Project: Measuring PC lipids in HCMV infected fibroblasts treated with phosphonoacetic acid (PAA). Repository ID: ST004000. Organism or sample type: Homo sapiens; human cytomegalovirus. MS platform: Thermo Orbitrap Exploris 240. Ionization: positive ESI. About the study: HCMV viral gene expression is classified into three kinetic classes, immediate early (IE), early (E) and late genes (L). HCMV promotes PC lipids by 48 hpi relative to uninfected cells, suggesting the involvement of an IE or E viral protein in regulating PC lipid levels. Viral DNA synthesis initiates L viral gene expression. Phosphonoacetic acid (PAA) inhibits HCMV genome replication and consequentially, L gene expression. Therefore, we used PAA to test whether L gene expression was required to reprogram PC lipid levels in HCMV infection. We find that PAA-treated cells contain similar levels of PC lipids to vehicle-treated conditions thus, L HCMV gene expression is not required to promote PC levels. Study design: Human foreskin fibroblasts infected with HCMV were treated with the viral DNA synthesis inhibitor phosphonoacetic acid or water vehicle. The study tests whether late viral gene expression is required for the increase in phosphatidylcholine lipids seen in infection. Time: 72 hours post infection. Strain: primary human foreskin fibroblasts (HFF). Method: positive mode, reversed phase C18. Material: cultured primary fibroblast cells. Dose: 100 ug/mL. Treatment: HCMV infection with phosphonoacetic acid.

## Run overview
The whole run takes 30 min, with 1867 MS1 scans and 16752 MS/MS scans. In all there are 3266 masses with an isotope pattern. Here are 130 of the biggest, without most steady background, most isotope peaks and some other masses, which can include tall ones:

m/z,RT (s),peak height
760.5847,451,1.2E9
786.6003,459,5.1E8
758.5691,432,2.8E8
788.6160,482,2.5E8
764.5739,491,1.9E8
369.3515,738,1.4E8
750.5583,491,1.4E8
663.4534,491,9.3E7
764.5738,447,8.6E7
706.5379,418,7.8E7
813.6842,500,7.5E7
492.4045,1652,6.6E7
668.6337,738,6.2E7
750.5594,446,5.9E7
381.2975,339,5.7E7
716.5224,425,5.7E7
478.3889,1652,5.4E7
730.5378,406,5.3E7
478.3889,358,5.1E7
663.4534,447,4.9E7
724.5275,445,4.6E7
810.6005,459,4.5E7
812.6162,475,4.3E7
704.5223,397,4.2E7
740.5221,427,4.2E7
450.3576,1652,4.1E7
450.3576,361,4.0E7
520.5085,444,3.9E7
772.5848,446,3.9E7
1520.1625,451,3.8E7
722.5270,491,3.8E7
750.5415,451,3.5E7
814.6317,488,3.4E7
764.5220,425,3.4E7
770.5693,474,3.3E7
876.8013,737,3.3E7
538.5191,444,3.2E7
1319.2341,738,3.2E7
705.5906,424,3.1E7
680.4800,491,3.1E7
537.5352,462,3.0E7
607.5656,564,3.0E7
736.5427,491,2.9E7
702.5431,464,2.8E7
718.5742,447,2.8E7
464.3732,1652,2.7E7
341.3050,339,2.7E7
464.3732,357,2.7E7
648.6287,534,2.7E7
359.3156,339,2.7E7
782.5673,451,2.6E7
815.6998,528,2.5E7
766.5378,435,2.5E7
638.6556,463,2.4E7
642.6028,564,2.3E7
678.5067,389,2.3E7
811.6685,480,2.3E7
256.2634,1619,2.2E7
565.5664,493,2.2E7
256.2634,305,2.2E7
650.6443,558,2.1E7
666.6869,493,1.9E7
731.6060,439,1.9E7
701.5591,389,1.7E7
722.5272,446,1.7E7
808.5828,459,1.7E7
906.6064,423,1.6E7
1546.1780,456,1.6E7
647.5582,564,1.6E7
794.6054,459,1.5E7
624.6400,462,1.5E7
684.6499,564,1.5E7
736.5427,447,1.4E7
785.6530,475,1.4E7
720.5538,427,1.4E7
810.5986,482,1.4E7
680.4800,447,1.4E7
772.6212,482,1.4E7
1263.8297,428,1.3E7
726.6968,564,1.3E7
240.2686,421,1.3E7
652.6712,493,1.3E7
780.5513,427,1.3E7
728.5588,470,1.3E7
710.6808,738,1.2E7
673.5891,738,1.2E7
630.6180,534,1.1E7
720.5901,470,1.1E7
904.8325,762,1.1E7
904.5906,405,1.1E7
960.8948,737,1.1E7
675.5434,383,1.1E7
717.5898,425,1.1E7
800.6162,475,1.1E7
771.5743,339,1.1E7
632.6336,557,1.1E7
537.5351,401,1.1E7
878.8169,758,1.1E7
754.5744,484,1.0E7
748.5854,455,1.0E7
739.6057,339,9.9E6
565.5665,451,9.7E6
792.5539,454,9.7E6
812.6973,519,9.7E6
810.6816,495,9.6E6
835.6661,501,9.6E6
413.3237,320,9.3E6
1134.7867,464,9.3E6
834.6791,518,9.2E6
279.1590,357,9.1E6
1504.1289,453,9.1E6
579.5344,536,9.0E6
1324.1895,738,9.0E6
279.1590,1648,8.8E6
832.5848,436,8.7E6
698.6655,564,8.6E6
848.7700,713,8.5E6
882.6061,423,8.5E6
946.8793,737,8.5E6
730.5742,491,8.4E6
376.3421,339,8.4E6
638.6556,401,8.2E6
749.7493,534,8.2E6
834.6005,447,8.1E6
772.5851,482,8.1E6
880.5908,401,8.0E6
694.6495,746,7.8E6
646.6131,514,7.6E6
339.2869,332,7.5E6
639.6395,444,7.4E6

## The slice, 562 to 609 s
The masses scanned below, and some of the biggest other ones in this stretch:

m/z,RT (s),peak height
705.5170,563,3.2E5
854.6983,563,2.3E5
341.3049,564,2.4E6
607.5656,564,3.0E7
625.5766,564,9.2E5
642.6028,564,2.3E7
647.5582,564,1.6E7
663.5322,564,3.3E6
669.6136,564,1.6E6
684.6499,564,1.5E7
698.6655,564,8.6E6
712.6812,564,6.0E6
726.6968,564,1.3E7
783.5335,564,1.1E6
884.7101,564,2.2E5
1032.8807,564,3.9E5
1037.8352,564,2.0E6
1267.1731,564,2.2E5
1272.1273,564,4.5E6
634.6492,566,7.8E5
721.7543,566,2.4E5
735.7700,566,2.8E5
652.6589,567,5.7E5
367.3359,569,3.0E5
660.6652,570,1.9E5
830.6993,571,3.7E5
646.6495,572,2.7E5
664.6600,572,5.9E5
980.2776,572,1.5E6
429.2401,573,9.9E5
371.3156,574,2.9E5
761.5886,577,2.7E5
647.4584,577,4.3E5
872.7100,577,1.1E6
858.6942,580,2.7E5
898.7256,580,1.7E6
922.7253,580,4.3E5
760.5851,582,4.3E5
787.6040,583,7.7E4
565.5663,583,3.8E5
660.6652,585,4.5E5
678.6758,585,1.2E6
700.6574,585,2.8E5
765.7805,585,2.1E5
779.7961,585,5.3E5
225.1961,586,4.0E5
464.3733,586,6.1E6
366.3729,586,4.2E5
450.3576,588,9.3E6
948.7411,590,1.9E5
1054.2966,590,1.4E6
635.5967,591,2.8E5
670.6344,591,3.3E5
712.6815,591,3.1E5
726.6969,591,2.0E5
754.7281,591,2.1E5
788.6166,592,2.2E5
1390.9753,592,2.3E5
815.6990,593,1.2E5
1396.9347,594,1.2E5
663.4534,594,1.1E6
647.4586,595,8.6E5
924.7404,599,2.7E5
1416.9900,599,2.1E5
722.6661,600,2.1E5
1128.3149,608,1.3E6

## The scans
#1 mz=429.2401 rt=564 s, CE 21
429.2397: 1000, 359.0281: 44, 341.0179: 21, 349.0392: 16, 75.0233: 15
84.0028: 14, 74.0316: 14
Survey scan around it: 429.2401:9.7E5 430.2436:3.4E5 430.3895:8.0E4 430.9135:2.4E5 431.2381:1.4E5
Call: Likely siloxane background ion. A better scan would help confirm this.

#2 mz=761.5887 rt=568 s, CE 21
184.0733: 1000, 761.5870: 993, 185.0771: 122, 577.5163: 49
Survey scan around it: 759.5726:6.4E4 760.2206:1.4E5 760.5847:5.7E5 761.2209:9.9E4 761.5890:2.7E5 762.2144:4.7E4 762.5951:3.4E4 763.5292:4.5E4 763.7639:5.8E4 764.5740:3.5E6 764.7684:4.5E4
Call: Lipid PC 34:1 (C42H82NO8P, [M+H]+); chains and positions are not fixed. What was isolated is the M+1 isotope of that ion.

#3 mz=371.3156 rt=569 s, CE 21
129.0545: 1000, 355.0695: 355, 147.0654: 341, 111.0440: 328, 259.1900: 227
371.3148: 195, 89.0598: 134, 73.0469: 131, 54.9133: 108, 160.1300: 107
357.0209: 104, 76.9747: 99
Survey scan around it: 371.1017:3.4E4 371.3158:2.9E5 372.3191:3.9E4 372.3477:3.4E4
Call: [M+H]+ of C22H42O4, probably Di(2-ethylhexyl) adipate, CCCCC(CC)COC(=O)CCCCC(=O)OCC(CC)CCCC. Class: Fatty Acyls.
Structure candidates for C22H42O4 [M+H]+, most likely first: Di(2-ethylhexyl) adipate, CCCCC(CC)COC(=O)CCCCC(=O)OCC(CC)CCCC (0.87) | Dioctyl adipate, CCCCCCCCOC(=O)CCCCC(=O)OCCCCCCCC (0.03) | other (0.10)
Peak assignments: 111.0440 = C6H7O2+ | 129.0545 = C6H9O3+ | 147.0654 = C6H11O4+ | 259.1900 = C14H27O4+ (*OC(=O)CCCCC(=O)OCC(CC)CCCC) | 371.3148 = precursor

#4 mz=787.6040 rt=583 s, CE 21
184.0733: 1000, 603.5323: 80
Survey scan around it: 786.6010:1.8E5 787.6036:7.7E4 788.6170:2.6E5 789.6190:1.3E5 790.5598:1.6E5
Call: Composition C44H85NO8P+; not identified further. Class: Glycerophospholipids. What was isolated is the M+1 isotope of that ion.

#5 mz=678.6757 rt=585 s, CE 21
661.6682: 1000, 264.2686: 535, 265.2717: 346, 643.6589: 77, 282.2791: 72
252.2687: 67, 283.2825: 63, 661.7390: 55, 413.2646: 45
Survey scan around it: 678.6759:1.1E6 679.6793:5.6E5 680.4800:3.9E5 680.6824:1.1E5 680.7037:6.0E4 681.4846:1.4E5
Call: Level 3: Cer 18:1;O2/26:0 | C44H87NO3 | [M+H]+.
Peak assignments: 252.2687 = C17H34N+ | 264.2686 = C18H34N+ | 282.2791 = C18H36NO+

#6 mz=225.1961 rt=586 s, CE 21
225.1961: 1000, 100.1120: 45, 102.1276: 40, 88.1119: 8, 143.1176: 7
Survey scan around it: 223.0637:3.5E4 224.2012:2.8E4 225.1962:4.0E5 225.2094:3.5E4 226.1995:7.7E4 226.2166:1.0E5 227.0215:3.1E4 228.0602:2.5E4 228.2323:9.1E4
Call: [M+H]+ of C13H24N2O: Dicyclohexylurea, O=C(NC1CCCCC1)NC1CCCCC1.
Structure candidates for C13H24N2O [M+H]+, most likely first: Dicyclohexylurea, O=C(NC1CCCCC1)NC1CCCCC1 (0.92) | other (0.08)
Peak assignments: 88.1119 = C5H14N+ | 100.1120 = C6H14N+ (*NC1CCCCC1) | 102.1276 = C6H16N+ | 143.1176 = C7H15N2O+ (*NC(=O)NC1CCCCC1) | 225.1961 = precursor

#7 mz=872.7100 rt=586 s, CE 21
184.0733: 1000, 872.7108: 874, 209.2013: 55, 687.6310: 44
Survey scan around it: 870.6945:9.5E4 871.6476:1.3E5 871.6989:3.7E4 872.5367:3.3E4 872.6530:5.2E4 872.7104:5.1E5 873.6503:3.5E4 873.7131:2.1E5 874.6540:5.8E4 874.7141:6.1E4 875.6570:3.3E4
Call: [M+H]+ of PC 42:1, C50H98NO8P (rule-based lipid annotation).
Peak assignments: 184.0733 = C5H15NO4P+ | 872.7108 = precursor

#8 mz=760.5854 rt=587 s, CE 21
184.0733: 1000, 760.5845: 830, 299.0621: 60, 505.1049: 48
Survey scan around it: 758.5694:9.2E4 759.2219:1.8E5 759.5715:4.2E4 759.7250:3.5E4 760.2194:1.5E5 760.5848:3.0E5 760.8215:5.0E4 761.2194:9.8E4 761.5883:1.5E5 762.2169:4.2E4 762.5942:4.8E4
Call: Ion C42H83NO8P+, likely [M+H]+ of C42H82NO8P; structure open. Class: Glycerophospholipids.
Peak assignments: 184.0733 = C5H15NO4P+ | 760.5845 = precursor

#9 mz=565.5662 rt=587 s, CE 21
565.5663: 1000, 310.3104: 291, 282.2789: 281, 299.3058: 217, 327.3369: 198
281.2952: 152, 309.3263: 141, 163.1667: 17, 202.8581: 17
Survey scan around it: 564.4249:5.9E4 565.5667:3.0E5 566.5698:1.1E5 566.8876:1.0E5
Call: Composition C36H73N2O2+; not identified further. Class: Fatty Acyls.
Peak assignments: 281.2952 = C18H37N2+ | 282.2789 = C18H36NO+ | 299.3058 = C18H39N2O+ | 309.3263 = C20H41N2+ | 310.3104 = C20H40NO+ | 327.3369 = C20H43N2O+ | 565.5663 = precursor

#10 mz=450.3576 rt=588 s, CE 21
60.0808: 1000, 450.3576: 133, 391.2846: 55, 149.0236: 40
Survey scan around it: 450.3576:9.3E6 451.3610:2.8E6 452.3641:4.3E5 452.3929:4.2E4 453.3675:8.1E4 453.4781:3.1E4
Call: Composition C27H48NO4+; not identified further.
Peak assignments: 60.0808 = C3H10N+ | 149.0236 = C8H5O3+ | 391.2846 = C24H39O4+ loss of C3H9N | 450.3576 = precursor

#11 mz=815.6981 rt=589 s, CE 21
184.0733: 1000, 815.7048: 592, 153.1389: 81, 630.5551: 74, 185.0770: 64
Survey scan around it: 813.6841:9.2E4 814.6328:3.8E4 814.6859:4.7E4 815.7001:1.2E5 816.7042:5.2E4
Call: sphingomyelin; SM 42:1;O2; C47H95N2O6P; [M+H]+.
Peak assignments: 153.1389 = C9H17N2+ | 184.0733 = C5H15NO4P+ | 815.7048 = precursor

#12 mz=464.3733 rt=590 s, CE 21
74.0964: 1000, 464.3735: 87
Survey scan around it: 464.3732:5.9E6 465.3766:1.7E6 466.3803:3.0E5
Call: Ion formula probably C28H50NO4+.
Peak assignments: 74.0964 = C4H12N+ | 464.3735 = precursor

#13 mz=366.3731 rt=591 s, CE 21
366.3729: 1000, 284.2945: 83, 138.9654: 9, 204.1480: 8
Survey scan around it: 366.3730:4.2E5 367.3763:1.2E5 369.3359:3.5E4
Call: Composition C24H48NO+; not identified further.
Structure candidates for C24H47NO [M+H]+, most likely first: N-cyclohexyloctadecanamide, CCCCCCCCCCCCCCCCCC(=O)NC1CCCCC1 (0.11) | other (0.89)
Peak assignments: 284.2945 = C18H38NO+ loss of C6H10 | 366.3729 = precursor

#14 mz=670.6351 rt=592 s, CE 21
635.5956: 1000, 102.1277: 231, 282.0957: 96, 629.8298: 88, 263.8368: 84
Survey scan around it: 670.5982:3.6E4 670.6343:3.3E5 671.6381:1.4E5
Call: Ion formula probably C41H84NO5+.
Peak assignments: 635.5956 = C41H79O4+ loss of H2O + NH3

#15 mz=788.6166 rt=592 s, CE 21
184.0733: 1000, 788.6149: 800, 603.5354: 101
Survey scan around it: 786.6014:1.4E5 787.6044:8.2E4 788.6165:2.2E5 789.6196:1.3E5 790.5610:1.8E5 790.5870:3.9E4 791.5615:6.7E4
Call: Lipid: PC 36:1 (C44H86NO8P, [M+H]+).
Peak assignments: 184.0733 = C5H15NO4P+ | 603.5354 = C39H71O4+ | 788.6149 = precursor

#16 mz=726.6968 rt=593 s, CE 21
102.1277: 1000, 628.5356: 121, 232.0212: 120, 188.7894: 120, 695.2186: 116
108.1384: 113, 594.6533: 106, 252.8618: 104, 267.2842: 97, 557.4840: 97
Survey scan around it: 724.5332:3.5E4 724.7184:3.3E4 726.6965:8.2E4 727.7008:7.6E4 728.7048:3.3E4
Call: Ion formula probably C45H92NO5+.
Peak assignments: 594.6533 = C40H84NO+

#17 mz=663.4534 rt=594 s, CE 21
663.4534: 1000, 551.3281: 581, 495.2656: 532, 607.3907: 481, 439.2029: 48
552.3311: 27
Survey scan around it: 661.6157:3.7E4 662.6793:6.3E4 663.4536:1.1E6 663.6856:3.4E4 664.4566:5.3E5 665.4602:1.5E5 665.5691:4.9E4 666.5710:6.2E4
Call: [M+H]+ of Tris(2,4-di-tert-butylphenyl)phosphate (C42H63O4P); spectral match. CC(C)(C)c1ccc(OP(=O)(Oc2ccc(C(C)(C)C)cc2C(C)(C)C)Oc2ccc(C(C)(C)C)cc2C(C)(C)C)c(C(C)(C)C)c1. (Organic acids and derivatives > Organic phosphoric acids and derivatives).
Peak assignments: 439.2029 = C26H32O4P+ | 495.2656 = C30H40O4P+ | 551.3281 = C34H48O4P+ | 607.3907 = C38H56O4P+ loss of C4H8 | 663.4534 = precursor

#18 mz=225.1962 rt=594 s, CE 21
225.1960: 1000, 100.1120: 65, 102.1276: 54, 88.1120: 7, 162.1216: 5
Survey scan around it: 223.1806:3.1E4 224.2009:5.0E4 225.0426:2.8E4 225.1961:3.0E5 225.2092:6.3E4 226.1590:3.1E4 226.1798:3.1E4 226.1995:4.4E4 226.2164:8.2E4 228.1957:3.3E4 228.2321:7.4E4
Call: [M+H]+ of C13H24N2O: Dicyclohexylurea, O=C(NC1CCCCC1)NC1CCCCC1. Class: Organic carbonic acids and derivatives.
Structure candidates for C13H24N2O [M+H]+, most likely first: Dicyclohexylurea, O=C(NC1CCCCC1)NC1CCCCC1 (0.92) | other (0.08)
Peak assignments: 88.1120 = C5H14N+ | 100.1120 = C6H14N+ (*NC1CCCCC1) | 102.1276 = C6H16N+ | 225.1960 = precursor

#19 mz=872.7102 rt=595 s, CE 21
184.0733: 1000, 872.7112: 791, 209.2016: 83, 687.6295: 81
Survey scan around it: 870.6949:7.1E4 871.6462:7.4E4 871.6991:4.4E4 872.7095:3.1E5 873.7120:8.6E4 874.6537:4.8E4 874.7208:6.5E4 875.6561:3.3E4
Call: Fragments are those of a phosphatidylcholine. Mass fits PC 42:1, C50H98NO8P, as [M+H]+. Sum composition; the individual chains are not resolved.
Peak assignments: 184.0733 = C5H15NO4P+ | 687.6295 = C45H83O4+ | 872.7112 = precursor

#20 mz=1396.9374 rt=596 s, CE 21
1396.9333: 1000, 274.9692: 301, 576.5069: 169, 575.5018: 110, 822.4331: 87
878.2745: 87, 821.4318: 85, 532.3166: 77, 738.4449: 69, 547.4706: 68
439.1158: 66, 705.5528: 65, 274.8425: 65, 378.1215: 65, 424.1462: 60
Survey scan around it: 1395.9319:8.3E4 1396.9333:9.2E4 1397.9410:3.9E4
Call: Ion formula probably C75H138NaO17P2+. What was isolated is the M+1 isotope of that ion.

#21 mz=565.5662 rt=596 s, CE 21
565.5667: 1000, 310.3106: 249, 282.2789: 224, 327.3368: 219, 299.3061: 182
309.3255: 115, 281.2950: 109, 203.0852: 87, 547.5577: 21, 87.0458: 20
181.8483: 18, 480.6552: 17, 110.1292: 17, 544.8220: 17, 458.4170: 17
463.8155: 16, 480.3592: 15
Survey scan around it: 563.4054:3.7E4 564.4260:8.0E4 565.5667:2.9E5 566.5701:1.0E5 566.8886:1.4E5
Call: Composition C36H73N2O2+; not identified further.
Peak assignments: 281.2950 = C18H37N2+ | 282.2789 = C18H36NO+ | 299.3061 = C18H39N2O+ | 309.3255 = C20H41N2+ | 310.3106 = C20H40NO+ | 327.3368 = C20H43N2O+ | 565.5667 = precursor

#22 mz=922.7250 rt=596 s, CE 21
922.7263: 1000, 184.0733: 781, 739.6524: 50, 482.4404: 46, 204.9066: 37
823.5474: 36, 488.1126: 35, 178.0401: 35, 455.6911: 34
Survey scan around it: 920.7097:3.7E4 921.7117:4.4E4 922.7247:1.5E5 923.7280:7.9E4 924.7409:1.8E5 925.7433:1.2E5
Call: Level 3: PC 46:4 | C54H100NO8P | [M+H]+.
Peak assignments: 184.0733 = C5H15NO4P+ | 922.7263 = precursor

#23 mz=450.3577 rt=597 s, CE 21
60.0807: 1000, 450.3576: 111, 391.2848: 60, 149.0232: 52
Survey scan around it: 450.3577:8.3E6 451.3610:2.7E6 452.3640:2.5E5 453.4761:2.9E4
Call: Composition C27H48NO4+; not identified further.
Peak assignments: 60.0807 = C3H10N+ | 149.0232 = C8H5O3+ | 391.2848 = C24H39O4+ loss of C3H9N | 450.3576 = precursor

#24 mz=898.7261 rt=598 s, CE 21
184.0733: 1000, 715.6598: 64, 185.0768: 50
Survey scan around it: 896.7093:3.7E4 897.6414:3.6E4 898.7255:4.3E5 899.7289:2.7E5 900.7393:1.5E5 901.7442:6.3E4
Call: phosphatidylcholine; PC 44:2; C52H100NO8P; [M+H]+. Only the total of carbons and double bonds is known.
Peak assignments: 184.0733 = C5H15NO4P+ | 715.6598 = C47H87O4+

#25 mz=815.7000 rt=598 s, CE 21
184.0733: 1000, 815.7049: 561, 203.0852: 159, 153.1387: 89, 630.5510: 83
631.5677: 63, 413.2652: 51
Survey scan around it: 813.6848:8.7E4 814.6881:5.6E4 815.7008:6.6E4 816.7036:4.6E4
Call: Lipid: SM 42:1;O2 (C47H95N2O6P, [M+H]+). Sum composition; the individual chains are not resolved.
Peak assignments: 153.1387 = C9H17N2+ | 184.0733 = C5H15NO4P+ | 203.0852 = C16H11+ | 815.7049 = precursor

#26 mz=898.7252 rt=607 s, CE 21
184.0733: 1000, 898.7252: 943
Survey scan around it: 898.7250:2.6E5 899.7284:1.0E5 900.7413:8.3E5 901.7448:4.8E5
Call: Fragments are those of a phosphatidylcholine. Mass fits PC 44:2, C52H100NO8P, as [M+H]+.
Peak assignments: 184.0733 = C5H15NO4P+ | 898.7252 = precursor

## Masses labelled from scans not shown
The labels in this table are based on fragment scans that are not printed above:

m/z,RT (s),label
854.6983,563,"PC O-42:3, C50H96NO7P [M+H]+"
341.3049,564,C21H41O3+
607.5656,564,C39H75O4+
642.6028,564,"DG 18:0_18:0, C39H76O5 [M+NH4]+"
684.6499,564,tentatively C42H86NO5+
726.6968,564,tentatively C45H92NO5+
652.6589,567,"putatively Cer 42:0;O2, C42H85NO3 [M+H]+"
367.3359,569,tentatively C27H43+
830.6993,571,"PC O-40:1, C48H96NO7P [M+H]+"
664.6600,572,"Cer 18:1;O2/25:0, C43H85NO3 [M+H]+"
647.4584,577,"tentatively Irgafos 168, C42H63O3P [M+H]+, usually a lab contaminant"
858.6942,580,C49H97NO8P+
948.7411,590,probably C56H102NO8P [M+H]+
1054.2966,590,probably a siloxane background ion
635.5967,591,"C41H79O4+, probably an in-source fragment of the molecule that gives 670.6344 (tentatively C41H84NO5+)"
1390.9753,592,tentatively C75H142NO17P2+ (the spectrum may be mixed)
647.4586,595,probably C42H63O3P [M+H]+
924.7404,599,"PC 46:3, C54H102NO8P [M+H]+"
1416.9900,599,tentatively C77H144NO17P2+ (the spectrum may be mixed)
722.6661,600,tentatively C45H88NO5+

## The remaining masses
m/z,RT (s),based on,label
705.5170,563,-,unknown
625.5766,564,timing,probably [M+H]+ of the molecule that gives 642.6028 (DG 18:0_18:0)
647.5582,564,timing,probably [M+Na]+ of the molecule that gives 642.6028 (DG 18:0_18:0)
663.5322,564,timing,probably [M+K]+ of the molecule that gives 642.6028 (DG 18:0_18:0)
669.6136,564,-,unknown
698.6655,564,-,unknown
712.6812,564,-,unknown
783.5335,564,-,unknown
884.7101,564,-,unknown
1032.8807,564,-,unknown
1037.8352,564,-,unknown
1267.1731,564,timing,probably [2M+NH4]+ of the molecule that gives 642.6028 (DG 18:0_18:0)
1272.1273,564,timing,probably [2M+Na]+ of the molecule that gives 642.6028 (DG 18:0_18:0)
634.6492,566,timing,probably [M+H-H2O]+ of the molecule that gives 652.6589 (putatively Cer 42:0;O2)
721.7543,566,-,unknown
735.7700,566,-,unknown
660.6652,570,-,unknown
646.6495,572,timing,probably [M+H-H2O]+ of the molecule that gives 664.6600 (Cer 18:1;O2/25:0)
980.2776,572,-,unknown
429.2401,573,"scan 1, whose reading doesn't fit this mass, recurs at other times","unknown (perhaps background, or a peak's tail)"
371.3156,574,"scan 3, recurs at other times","likely Di(2-ethylhexyl) adipate, C22H42O4 [M+H]+, usually a lab contaminant (perhaps background, or a peak's tail)"
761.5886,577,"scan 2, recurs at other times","perhaps an isotope peak of C42H83NO8P+ (perhaps background, or a peak's tail)"
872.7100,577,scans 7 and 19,"PC 42:1, C50H98NO8P [M+H]+"
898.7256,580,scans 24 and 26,"PC 44:2, C52H100NO8P [M+H]+"
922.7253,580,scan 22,"PC 46:4, C54H100NO8P [M+H]+"
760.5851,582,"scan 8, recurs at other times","probably C42H82NO8P [M+H]+ (perhaps background, or a peak's tail)"
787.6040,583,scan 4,perhaps an isotope peak of C44H85NO8P+
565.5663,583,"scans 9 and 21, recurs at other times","C36H73N2O2+ (perhaps background, or a peak's tail)"
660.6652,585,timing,probably [M+H-H2O]+ of the molecule that gives 678.6758 (Cer 18:1;O2/26:0)
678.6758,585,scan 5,"Cer 18:1;O2/26:0, C44H87NO3 [M+H]+"
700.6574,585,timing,probably [M+Na]+ of the molecule that gives 678.6758 (Cer 18:1;O2/26:0)
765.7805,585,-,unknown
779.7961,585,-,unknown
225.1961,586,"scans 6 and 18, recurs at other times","Dicyclohexylurea, C13H24N2O [M+H]+, usually a lab contaminant (perhaps background, or a peak's tail)"
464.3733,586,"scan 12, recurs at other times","tentatively C28H50NO4+ (perhaps background, or a peak's tail)"
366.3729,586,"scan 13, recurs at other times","C24H48NO+ (perhaps background, or a peak's tail)"
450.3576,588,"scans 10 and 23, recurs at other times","C27H48NO4+ (perhaps background, or a peak's tail)"
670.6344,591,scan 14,tentatively C41H84NO5+
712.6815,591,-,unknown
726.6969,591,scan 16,tentatively C45H92NO5+
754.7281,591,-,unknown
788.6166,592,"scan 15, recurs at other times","PC 36:1, C44H86NO8P [M+H]+ (perhaps background, or a peak's tail)"
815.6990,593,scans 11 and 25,"SM 42:1;O2, C47H95N2O6P [M+H]+"
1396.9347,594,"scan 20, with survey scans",probably an isotope peak of 1395.9309
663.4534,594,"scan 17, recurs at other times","putatively Tris(2,4-di-tert-butylphenyl)phosphate, C42H63O4P [M+H]+, usually a lab contaminant (perhaps background, or a peak's tail)"
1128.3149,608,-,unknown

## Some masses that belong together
- At 564 s, 6 masses probably come from one molecule, DG 18:0_18:0 (C39H76O5): 642.6028 [M+NH4]+, 625.5766 [M+H]+, 647.5582 [M+Na]+, 663.5322 [M+K]+, 1272.1273 [2M+Na]+ and 1267.1731 [2M+NH4]+.
- At 567 s, 2 masses probably come from one molecule, putatively Cer 42:0;O2 (C42H85NO3): 652.6589 [M+H]+ and 634.6492 [M+H-H2O]+.
- At 572 s, 2 masses probably come from one molecule, Cer 18:1;O2/25:0 (C43H85NO3): 664.6600 [M+H]+ and 646.6495 [M+H-H2O]+.
- At 585 s, 3 masses probably come from one molecule, Cer 18:1;O2/26:0 (C44H87NO3): 678.6758 [M+H]+, 700.6574 [M+Na]+ and 660.6652 [M+H-H2O]+.